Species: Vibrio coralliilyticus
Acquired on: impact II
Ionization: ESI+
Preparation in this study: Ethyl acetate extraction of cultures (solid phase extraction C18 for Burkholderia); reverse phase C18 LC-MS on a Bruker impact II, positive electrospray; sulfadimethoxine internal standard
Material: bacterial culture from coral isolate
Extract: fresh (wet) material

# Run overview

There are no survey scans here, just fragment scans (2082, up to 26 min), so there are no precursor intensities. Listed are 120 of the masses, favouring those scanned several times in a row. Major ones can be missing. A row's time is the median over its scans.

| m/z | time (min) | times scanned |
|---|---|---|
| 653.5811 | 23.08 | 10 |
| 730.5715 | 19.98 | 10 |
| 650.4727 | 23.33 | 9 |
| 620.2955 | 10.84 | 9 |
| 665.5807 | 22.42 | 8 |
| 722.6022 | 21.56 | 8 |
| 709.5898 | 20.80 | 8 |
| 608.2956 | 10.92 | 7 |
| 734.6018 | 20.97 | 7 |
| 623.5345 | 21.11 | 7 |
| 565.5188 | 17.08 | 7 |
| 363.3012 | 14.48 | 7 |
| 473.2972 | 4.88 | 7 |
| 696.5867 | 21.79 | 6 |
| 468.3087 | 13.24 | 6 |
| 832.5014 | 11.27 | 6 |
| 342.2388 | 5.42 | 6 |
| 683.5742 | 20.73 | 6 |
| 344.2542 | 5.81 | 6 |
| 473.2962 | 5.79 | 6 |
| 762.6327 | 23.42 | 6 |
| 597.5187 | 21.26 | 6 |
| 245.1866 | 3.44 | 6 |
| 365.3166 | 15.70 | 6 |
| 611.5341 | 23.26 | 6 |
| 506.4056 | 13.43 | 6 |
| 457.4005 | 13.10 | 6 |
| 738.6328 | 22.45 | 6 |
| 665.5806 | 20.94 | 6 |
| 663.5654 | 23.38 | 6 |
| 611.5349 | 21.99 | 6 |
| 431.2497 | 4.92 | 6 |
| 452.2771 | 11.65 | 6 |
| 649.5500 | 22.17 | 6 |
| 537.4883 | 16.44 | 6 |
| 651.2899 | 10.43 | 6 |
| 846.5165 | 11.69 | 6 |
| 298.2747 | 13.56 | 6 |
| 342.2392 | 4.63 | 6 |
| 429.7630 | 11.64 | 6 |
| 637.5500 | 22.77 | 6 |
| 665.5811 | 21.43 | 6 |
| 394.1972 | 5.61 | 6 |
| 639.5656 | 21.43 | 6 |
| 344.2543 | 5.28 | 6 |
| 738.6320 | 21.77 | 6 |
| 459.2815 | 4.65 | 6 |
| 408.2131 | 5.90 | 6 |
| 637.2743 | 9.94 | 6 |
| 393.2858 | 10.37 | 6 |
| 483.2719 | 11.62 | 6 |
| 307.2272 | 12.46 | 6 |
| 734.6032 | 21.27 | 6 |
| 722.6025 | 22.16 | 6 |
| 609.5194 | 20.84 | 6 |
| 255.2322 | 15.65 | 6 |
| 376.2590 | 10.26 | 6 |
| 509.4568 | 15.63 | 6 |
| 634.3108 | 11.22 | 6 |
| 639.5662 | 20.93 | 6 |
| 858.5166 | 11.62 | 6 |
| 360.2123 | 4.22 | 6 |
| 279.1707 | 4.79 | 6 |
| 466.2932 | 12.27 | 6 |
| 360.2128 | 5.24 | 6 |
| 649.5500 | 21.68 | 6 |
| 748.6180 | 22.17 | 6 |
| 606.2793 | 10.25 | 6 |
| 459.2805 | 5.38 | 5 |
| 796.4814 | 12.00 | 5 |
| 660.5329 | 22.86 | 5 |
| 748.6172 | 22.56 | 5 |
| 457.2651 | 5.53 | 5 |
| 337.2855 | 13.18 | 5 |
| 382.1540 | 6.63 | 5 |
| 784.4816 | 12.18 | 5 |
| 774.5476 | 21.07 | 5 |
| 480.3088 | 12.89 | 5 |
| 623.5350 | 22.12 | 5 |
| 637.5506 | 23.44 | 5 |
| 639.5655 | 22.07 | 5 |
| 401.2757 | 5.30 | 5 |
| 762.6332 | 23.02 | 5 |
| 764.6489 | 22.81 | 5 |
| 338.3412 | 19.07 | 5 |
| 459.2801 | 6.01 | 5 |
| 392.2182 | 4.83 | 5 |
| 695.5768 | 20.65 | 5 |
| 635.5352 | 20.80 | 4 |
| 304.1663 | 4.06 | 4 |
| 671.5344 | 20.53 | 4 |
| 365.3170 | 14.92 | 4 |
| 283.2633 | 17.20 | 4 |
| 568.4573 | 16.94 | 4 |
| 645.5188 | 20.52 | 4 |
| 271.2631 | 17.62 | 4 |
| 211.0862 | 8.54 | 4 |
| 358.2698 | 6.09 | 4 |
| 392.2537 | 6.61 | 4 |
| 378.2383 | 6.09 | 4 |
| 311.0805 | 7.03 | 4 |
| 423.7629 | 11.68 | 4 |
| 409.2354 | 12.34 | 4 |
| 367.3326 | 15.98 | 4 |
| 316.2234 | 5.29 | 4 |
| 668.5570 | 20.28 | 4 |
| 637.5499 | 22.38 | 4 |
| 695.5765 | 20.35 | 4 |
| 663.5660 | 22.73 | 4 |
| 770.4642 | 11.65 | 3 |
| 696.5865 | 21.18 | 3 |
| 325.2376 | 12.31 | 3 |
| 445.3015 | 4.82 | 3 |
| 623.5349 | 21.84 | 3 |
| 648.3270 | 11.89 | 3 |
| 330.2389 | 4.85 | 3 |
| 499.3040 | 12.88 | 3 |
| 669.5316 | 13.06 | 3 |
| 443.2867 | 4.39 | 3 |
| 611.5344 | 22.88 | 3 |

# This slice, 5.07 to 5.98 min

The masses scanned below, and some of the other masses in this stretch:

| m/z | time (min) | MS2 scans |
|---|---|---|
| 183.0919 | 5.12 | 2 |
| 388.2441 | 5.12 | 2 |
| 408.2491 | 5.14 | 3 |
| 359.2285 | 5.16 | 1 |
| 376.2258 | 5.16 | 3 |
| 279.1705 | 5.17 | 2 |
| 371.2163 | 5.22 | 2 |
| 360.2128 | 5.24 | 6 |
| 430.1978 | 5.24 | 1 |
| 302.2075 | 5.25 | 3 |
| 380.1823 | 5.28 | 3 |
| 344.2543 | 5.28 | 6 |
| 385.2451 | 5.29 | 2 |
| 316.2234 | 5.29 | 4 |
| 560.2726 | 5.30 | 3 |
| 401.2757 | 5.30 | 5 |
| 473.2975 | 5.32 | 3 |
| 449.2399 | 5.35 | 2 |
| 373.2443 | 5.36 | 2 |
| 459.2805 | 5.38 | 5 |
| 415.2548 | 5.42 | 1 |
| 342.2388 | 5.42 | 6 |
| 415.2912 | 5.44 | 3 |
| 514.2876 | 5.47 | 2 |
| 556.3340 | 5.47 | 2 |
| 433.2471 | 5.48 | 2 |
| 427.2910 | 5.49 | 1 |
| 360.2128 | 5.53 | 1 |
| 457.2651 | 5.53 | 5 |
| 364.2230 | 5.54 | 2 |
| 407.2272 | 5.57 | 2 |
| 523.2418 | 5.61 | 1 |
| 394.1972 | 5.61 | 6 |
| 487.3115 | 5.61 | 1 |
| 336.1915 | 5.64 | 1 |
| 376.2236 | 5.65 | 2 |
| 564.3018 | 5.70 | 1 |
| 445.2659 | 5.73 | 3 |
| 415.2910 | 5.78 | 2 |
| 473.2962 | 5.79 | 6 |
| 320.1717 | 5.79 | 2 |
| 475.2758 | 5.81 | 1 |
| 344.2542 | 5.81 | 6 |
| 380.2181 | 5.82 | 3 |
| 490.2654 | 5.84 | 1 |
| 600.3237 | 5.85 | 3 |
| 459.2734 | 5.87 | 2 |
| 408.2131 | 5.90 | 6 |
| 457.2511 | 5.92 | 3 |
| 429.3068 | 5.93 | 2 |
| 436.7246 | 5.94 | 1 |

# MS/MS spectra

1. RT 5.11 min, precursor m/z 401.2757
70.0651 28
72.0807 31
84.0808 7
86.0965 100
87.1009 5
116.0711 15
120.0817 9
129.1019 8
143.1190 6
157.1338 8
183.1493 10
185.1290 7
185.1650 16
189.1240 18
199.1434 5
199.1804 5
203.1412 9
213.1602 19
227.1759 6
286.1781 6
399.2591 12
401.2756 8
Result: Assigned ions: 213.1602 C11H21N2O2+, 189.1240 C8H17N2O3+, 185.1650 C10H21N2O+, 86.0965 C5H12N+, 72.0807 C4H10N+, 70.0651 C4H8N+. C19H37N4O5+; most likely C19H36N4O5 as [M+H]+. No structure assigned.

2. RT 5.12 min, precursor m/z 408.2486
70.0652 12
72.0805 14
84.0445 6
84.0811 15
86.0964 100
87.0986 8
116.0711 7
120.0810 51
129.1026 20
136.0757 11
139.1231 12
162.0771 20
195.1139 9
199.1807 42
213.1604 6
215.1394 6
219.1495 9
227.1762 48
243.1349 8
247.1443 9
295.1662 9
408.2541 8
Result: Fragments: 227.1762 C12H23N2O2+, 120.0810 C8H10N+, 86.0964 C5H12N+. [M+H]+ of C21H33N3O5; probably Leu-Leu-Tyr, CC(C)CC(N)C(=O)NC(CC(C)C)C(=O)NC(Cc1ccc(O)cc1)C(=O)O or a near isomer.
Candidates for C21H33N3O5 [M+H]+, with the chance of each:
- Leu-Leu-Tyr, CC(C)CC(N)C(=O)NC(CC(C)C)C(=O)NC(Cc1ccc(O)cc1)C(=O)O, p=0.07
- Leu-Ile-Tyr, CCC(C)C(NC(=O)C(N)CC(C)C)C(=O)NC(Cc1ccc(O)cc1)C(=O)O, p=0.05
- Ile-Leu-Tyr, CCC(C)C(N)C(=O)NC(CC(C)C)C(=O)NC(Cc1ccc(O)cc1)C(=O)O, p=0.03
- none of these, p=0.85

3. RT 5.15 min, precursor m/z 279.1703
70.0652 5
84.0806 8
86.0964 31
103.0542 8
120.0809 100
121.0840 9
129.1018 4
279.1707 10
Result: Tentatively H-Leu-Phe-OH, CC(C)CC(N)C(=O)NC(Cc1ccccc1)C(=O)O or a related isomer (C15H22N2O3, [M+H]+). Class: Carboxylic acids and derivatives.
Candidates for C15H22N2O3 [M+H]+, with the chance of each:
- H-Leu-Phe-OH, CC(C)CC(N)C(=O)NC(Cc1ccccc1)C(=O)O, p=0.31
- Phenylalanylisoleucine, CCC(C)C(NC(=O)C(N)Cc1ccccc1)C(=O)O, p=0.11
- H-Ile-Phe, CCC(C)C(N)C(=O)NC(Cc1ccccc1)C(=O)O, p=0.08
- H-Phe-Leu-OH, CC(C)CC(NC(=O)C(N)Cc1ccccc1)C(=O)O, p=0.03
- none of these, p=0.47

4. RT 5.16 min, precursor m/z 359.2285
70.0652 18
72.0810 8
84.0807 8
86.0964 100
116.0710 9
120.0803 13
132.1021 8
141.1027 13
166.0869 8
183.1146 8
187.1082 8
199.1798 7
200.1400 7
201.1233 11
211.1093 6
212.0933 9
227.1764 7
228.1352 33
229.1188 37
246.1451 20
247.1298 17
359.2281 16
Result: Fragment formulas: 229.1188 C10H17N2O4+, 228.1352 C10H18N3O3+, 86.0964 C5H12N+. Tentatively Leu-Asn-Ile, CCC(C)C(NC(=O)C(CC(N)=O)NC(=O)C(N)CC(C)C)C(=O)O or a related isomer (C16H30N4O5, [M+H]+).
Candidates for C16H30N4O5 [M+H]+, with the chance of each:
- Leu-Asn-Ile, CCC(C)C(NC(=O)C(CC(N)=O)NC(=O)C(N)CC(C)C)C(=O)O, p=0.17
- Ile-Asn-Ile, CCC(C)C(N)C(=O)NC(CC(N)=O)C(=O)NC(C(=O)O)C(C)CC, p=0.12
- Ile-Asn-Leu, CCC(C)C(N)C(=O)NC(CC(N)=O)C(=O)NC(CC(C)C)C(=O)O, p=0.07
- Leu-Asn-Leu, CC(C)CC(N)C(=O)NC(CC(N)=O)C(=O)NC(CC(C)C)C(=O)O, p=0.06
- none of these, p=0.58

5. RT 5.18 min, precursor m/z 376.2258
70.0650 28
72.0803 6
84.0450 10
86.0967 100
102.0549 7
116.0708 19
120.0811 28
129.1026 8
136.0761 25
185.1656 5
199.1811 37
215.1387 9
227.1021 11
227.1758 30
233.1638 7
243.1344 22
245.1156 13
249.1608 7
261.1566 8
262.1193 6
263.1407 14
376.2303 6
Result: Tentatively Leu-Ile-Met, CCC(C)C(NC(=O)C(N)CC(C)C)C(=O)NC(CCSC)C(=O)O or a related isomer (C17H33N3O4S, [M+H]+).

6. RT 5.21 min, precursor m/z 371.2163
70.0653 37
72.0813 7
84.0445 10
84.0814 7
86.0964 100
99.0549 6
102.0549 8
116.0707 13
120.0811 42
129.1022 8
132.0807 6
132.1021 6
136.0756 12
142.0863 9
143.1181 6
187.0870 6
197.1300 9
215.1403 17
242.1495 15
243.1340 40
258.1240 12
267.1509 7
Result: Ion formula probably C18H31N2O6+. Another ion of the same compound would help confirm this.

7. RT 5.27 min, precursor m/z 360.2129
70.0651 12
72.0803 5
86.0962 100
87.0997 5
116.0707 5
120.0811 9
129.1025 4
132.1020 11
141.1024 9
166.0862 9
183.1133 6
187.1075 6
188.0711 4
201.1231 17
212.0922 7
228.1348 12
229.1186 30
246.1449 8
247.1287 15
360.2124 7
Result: Peaks explained: 229.1186 C10H17N2O4+, 86.0962 C5H12N+. C16H30N3O6+; most likely C16H29N3O6 as [M+H]+. No structure assigned.
Candidates for C16H29N3O6 [M+H]+, with the chance of each:
- Ile-Asp-Ile, CCC(C)C(N)C(=O)NC(CC(=O)O)C(=O)NC(C(=O)O)C(C)CC, p=0.13
- Leu-Asp-Ile, CCC(C)C(NC(=O)C(CC(=O)O)NC(=O)C(N)CC(C)C)C(=O)O, p=0.08
- Ile-Asp-Leu, CCC(C)C(N)C(=O)NC(CC(=O)O)C(=O)NC(CC(C)C)C(=O)O, p=0.06
- Leu-Asp-Leu, CC(C)CC(N)C(=O)NC(CC(=O)O)C(=O)NC(CC(C)C)C(=O)O, p=0.06
- none of these, p=0.67

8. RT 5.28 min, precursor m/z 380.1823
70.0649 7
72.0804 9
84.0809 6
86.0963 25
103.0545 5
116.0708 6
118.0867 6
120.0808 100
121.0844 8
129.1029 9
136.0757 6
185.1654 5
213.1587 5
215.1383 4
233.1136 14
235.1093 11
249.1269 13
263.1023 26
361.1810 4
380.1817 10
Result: Tentatively Phe-Asp-Val, CC(C)C(NC(=O)C(CC(=O)O)NC(=O)C(N)Cc1ccccc1)C(=O)O or a related isomer (C18H25N3O6, [M+H]+). Class: Carboxylic acids and derivatives.

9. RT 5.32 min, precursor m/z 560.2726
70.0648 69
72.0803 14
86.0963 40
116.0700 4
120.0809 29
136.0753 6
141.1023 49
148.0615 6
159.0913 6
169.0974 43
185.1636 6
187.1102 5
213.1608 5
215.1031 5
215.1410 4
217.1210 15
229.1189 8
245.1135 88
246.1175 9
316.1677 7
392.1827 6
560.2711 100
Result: [M+H]+ of C27H37N5O8; probably CC(N)C(=O)N1CCCC1C(=O)NC(Cc1ccccc1)C(=O)N1CCCC1C(=O)NC(CCC(=O)O)C(=O)O or a near isomer. Class: Polypeptides.

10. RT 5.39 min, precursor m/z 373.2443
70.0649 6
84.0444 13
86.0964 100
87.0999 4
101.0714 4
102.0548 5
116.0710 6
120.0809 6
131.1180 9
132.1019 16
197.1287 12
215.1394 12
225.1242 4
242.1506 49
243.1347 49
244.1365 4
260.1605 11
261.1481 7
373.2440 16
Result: Assigned product ions: 243.1347 C11H19N2O4+, 242.1506 C11H20N3O3+, 197.1287 C10H17N2O2+, 132.1019 C6H14NO2+, 86.0964 C5H12N+, 84.0444 C4H6NO+. Tentatively Gln-Leu-Ile, CCC(C)C(NC(=O)C(CC(C)C)NC(=O)C(N)CCC(N)=O)C(=O)O or a related isomer (C17H32N4O5, [M+H]+).

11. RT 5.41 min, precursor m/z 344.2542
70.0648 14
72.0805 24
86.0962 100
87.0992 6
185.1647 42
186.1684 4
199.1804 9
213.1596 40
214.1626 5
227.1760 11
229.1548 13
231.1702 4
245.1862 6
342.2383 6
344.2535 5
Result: C17H34N3O4+; most likely C17H33N3O4 as [M+H]+. No structure assigned. Class: Polypeptides.
Candidates for C17H33N3O4 [M+H]+, with the chance of each:
- Val-Ile-Ile, CCC(C)C(NC(=O)C(NC(=O)C(N)C(C)C)C(C)CC)C(=O)O, p=0.06
- Val-Ile-Leu, CCC(C)C(NC(=O)C(N)C(C)C)C(=O)NC(CC(C)C)C(=O)O, p=0.04
- Val-Leu-Ile, CCC(C)C(NC(=O)C(CC(C)C)NC(=O)C(N)C(C)C)C(=O)O, p=0.03
- none of these, p=0.87

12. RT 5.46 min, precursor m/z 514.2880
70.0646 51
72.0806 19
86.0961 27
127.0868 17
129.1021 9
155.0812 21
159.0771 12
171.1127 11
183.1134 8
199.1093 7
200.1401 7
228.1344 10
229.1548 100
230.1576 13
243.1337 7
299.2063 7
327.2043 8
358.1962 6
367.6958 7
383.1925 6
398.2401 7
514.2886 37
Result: C23H40N5O8+; most likely C23H39N5O8 as [M+H]+. No structure assigned.

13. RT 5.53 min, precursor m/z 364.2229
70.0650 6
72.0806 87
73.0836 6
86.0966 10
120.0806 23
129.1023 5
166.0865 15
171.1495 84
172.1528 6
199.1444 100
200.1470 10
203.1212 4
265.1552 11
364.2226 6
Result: [M+H]+ of C19H29N3O4; probably Val-Val-Phe, CC(C)C(N)C(=O)NC(C(=O)NC(Cc1ccccc1)C(=O)O)C(C)C or a near isomer. Class: Polypeptides.

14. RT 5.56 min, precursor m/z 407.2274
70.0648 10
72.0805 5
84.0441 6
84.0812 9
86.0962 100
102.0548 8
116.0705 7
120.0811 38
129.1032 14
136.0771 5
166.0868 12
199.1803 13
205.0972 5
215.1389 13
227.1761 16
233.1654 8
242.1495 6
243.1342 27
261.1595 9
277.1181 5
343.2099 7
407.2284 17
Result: Fragment formulas: 243.1342 C11H19N2O4+, 227.1761 C12H23N2O2+, 120.0811 C8H10N+, 86.0962 C5H12N+. Tentatively Leu-Gln-Phe, CC(C)CC(N)C(=O)NC(CCC(N)=O)C(=O)NC(Cc1ccccc1)C(=O)O or a related isomer (C20H30N4O5, [M+H]+). Class: Polypeptides.

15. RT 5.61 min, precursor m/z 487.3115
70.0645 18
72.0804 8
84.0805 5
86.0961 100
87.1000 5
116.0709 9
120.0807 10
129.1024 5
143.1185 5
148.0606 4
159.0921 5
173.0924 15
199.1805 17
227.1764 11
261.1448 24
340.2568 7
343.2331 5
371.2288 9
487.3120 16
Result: Ion formula probably C23H43N4O7+. This spectrum alone may not be enough to confirm it.

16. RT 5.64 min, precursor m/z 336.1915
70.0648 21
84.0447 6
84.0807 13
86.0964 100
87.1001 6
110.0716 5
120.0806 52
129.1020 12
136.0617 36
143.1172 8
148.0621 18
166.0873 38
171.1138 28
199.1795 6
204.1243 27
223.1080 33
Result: Fragment formulas: 223.1080 C11H15N2O3+, 204.1243 C9H18NO4+, 171.1138 C8H15N2O2+, 166.0873 C9H12NO2+, 120.0806 C8H10N+, 86.0964 C5H12N+. C17H26N3O4+; most likely C17H25N3O4 as [M+H]+. No structure assigned. Class: Polypeptides.
Candidates for C17H25N3O4 [M+H]+, with the chance of each:
- Gly-Leu-Phe, CC(C)CC(NC(=O)CN)C(=O)NC(Cc1ccccc1)C(=O)O, p=0.13
- Ile-Gly-Phe, CCC(C)C(N)C(=O)NCC(=O)NC(Cc1ccccc1)C(=O)O, p=0.09
- Leu-Gly-Phe, CC(C)CC(N)C(=O)NCC(=O)NC(Cc1ccccc1)C(=O)O, p=0.08
- none of these, p=0.70

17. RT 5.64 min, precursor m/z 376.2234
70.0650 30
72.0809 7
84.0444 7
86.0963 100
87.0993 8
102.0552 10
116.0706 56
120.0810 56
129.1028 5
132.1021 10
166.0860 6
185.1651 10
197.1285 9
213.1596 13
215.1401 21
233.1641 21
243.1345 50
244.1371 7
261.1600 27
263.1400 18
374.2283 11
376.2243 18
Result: Tentatively Leu-Phe-Pro, CC(C)CC(N)C(=O)NC(Cc1ccccc1)C(=O)N1CCCC1C(=O)O or a related isomer (C20H29N3O4, [M+H]+).
Candidates for C20H29N3O4 [M+H]+, with the chance of each:
- Leu-Phe-Pro, CC(C)CC(N)C(=O)NC(Cc1ccccc1)C(=O)N1CCCC1C(=O)O, p=0.25
- Ile-Phe-Pro, CCC(C)C(N)C(=O)NC(Cc1ccccc1)C(=O)N1CCCC1C(=O)O, p=0.09
- Phe-Leu-Pro, CC(C)CC(NC(=O)C(N)Cc1ccccc1)C(=O)N1CCCC1C(=O)O, p=0.04
- Phe-Ile-Pro, CCC(C)C(NC(=O)C(N)Cc1ccccc1)C(=O)N1CCCC1C(=O)O, p=0.04
- none of these, p=0.58

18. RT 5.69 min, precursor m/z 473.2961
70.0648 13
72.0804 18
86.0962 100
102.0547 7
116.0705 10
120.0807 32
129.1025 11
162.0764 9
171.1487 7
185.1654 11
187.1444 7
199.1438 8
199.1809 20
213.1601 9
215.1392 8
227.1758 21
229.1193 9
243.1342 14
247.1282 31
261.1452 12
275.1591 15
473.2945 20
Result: Assigned ions: 247.1282 C10H19N2O5+, 227.1758 C12H23N2O2+, 120.0807 C8H10N+, 86.0962 C5H12N+. C22H41N4O7+; most likely C22H40N4O7 as [M+H]+. No structure assigned.

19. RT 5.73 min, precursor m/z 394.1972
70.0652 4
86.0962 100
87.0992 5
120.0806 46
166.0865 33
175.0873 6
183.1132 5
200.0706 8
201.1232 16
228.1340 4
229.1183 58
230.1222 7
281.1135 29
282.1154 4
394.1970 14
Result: C19H28N3O6+; most likely C19H27N3O6 as [M+H]+. No structure assigned.

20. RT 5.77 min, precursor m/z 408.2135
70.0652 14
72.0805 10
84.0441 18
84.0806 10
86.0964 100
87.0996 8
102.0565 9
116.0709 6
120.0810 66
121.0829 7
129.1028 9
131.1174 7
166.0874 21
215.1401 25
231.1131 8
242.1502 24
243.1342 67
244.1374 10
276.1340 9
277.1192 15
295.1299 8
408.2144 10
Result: Tentatively Ile-Glu-Phe, CCC(C)C(N)C(=O)NC(CCC(=O)O)C(=O)NC(Cc1ccccc1)C(=O)O or a related isomer (C20H29N3O6, [M+H]+).
Candidates for C20H29N3O6 [M+H]+, with the chance of each:
- Ile-Glu-Phe, CCC(C)C(N)C(=O)NC(CCC(=O)O)C(=O)NC(Cc1ccccc1)C(=O)O, p=0.34
- Leu-Glu-Phe, CC(C)CC(N)C(=O)NC(CCC(=O)O)C(=O)NC(Cc1ccccc1)C(=O)O, p=0.09
- Glu-Ile-Phe, CCC(C)C(NC(=O)C(N)CCC(=O)O)C(=O)NC(Cc1ccccc1)C(=O)O, p=0.04
- none of these, p=0.53

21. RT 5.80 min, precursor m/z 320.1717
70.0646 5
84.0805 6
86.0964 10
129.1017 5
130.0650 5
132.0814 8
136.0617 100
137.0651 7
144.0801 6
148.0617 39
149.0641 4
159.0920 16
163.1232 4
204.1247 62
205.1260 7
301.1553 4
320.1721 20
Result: C15H22N5O3+; most likely C15H21N5O3 as [M+H]+. No structure assigned.

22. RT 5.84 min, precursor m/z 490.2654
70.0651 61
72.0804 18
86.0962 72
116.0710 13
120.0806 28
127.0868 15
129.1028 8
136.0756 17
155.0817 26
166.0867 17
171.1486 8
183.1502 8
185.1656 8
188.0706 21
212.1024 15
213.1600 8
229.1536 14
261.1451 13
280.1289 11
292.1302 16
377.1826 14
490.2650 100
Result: Ion formula probably C24H36N5O6+.

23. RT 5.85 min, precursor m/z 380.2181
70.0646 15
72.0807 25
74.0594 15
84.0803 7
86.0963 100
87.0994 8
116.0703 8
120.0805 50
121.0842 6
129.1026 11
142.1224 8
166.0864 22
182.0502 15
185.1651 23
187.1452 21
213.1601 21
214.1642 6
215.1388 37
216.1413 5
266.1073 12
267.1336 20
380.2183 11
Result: Tentatively Thr-Ile-Phe, CCC(C)C(NC(=O)C(N)C(C)O)C(=O)NC(Cc1ccccc1)C(=O)O or a related isomer (C19H29N3O5, [M+H]+). Class: Polypeptides.

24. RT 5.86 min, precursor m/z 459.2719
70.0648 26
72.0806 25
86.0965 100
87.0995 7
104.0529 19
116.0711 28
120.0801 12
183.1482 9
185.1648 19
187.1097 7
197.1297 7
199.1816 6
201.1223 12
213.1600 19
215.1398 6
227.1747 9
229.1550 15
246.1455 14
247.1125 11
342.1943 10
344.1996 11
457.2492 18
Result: By mass alone: 116.0711 C5H10NO2+, 86.0965 C5H12N+, 72.0806 C4H10N+, 70.0648 C4H8N+.

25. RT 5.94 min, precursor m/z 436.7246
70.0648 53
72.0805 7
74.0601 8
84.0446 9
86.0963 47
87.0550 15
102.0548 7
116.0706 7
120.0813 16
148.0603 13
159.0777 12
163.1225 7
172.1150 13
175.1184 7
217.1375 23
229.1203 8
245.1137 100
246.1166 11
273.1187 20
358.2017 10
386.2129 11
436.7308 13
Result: By mass alone: 120.0813 C8H10N+, 87.0550 C3H7N2O+, 86.0963 C5H12N+, 84.0446 C4H6NO+, 70.0648 C4H8N+.

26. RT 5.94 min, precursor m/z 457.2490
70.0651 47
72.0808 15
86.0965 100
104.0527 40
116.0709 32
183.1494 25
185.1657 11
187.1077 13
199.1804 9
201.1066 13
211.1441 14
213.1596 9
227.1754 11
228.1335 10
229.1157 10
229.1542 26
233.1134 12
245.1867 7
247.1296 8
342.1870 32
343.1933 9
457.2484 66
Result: C21H37N4O5S+; most likely C21H36N4O5S as [M+H]+. No structure assigned. This scan alone may not settle the call.

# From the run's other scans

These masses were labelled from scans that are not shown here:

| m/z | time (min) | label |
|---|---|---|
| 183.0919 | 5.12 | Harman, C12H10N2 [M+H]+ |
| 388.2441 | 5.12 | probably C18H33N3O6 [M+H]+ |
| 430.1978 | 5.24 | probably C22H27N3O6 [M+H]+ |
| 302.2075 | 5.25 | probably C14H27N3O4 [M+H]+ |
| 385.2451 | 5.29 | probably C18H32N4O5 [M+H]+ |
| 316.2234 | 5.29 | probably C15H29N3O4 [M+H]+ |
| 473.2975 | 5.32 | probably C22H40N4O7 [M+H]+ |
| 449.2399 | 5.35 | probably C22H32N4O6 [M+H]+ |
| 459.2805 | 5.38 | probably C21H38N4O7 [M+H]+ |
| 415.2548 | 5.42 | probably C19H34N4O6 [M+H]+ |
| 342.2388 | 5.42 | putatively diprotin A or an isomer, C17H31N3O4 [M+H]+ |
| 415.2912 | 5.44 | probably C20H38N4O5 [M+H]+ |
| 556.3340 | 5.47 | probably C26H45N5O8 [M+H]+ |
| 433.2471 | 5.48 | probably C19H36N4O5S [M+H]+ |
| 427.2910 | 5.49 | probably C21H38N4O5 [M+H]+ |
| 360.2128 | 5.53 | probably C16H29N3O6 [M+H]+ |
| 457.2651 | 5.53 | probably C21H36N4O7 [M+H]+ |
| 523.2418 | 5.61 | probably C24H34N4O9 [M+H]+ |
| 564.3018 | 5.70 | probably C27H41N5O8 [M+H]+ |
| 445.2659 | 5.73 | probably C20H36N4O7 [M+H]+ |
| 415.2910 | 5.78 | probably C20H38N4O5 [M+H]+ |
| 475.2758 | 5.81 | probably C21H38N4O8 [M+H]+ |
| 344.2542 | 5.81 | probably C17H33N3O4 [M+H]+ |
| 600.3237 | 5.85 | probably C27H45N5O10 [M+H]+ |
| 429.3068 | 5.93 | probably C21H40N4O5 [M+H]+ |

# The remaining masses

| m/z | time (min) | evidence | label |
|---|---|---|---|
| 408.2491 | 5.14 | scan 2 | likely Leu-Leu-Tyr or an isomer, C21H33N3O5 [M+H]+ |
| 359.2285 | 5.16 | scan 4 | tentatively Leu-Asn-Ile or an isomer, C16H30N4O5 [M+H]+ |
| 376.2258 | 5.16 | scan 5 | tentatively Leu-Ile-Met or an isomer, C17H33N3O4S [M+H]+ |
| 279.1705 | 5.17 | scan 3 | tentatively H-Leu-Phe-OH or an isomer, C15H22N2O3 [M+H]+ |
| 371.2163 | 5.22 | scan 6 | tentatively C18H31N2O6+ |
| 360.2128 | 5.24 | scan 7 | probably C16H29N3O6 [M+H]+ |
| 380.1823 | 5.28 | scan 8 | tentatively Phe-Asp-Val or an isomer, C18H25N3O6 [M+H]+ |
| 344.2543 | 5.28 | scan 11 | probably C17H33N3O4 [M+H]+ |
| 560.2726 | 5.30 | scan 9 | likely CC(N)C(=O)N1CCCC1C(=O)NC(Cc1ccccc1)C(=O)N1CCCC1C(=O)NC(CCC(=O)O)C(=O)O or an isomer, C27H37N5O8 [M+H]+ |
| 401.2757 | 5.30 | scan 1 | probably C19H36N4O5 [M+H]+ |
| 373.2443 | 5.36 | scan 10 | tentatively Gln-Leu-Ile or an isomer, C17H32N4O5 [M+H]+ |
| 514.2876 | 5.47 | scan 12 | probably C23H39N5O8 [M+H]+ |
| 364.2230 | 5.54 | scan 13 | likely Val-Val-Phe or an isomer, C19H29N3O4 [M+H]+ |
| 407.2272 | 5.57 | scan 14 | tentatively Leu-Gln-Phe or an isomer, C20H30N4O5 [M+H]+ |
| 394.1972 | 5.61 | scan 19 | probably C19H27N3O6 [M+H]+ |
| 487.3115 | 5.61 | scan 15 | tentatively C23H43N4O7+ |
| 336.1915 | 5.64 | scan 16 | probably C17H25N3O4 [M+H]+ |
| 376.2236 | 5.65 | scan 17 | tentatively Leu-Phe-Pro or an isomer, C20H29N3O4 [M+H]+ |
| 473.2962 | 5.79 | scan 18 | probably C22H40N4O7 [M+H]+ |
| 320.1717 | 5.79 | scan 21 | probably C15H21N5O3 [M+H]+ |
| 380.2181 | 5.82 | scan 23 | tentatively Thr-Ile-Phe or an isomer, C19H29N3O5 [M+H]+ |
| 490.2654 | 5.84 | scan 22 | tentatively C24H36N5O6+ |
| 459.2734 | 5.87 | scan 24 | no label |
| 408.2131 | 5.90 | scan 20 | tentatively Ile-Glu-Phe or an isomer, C20H29N3O6 [M+H]+ |
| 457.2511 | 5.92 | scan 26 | probably C21H36N4O5S [M+H]+ |
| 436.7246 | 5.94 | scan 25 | no label |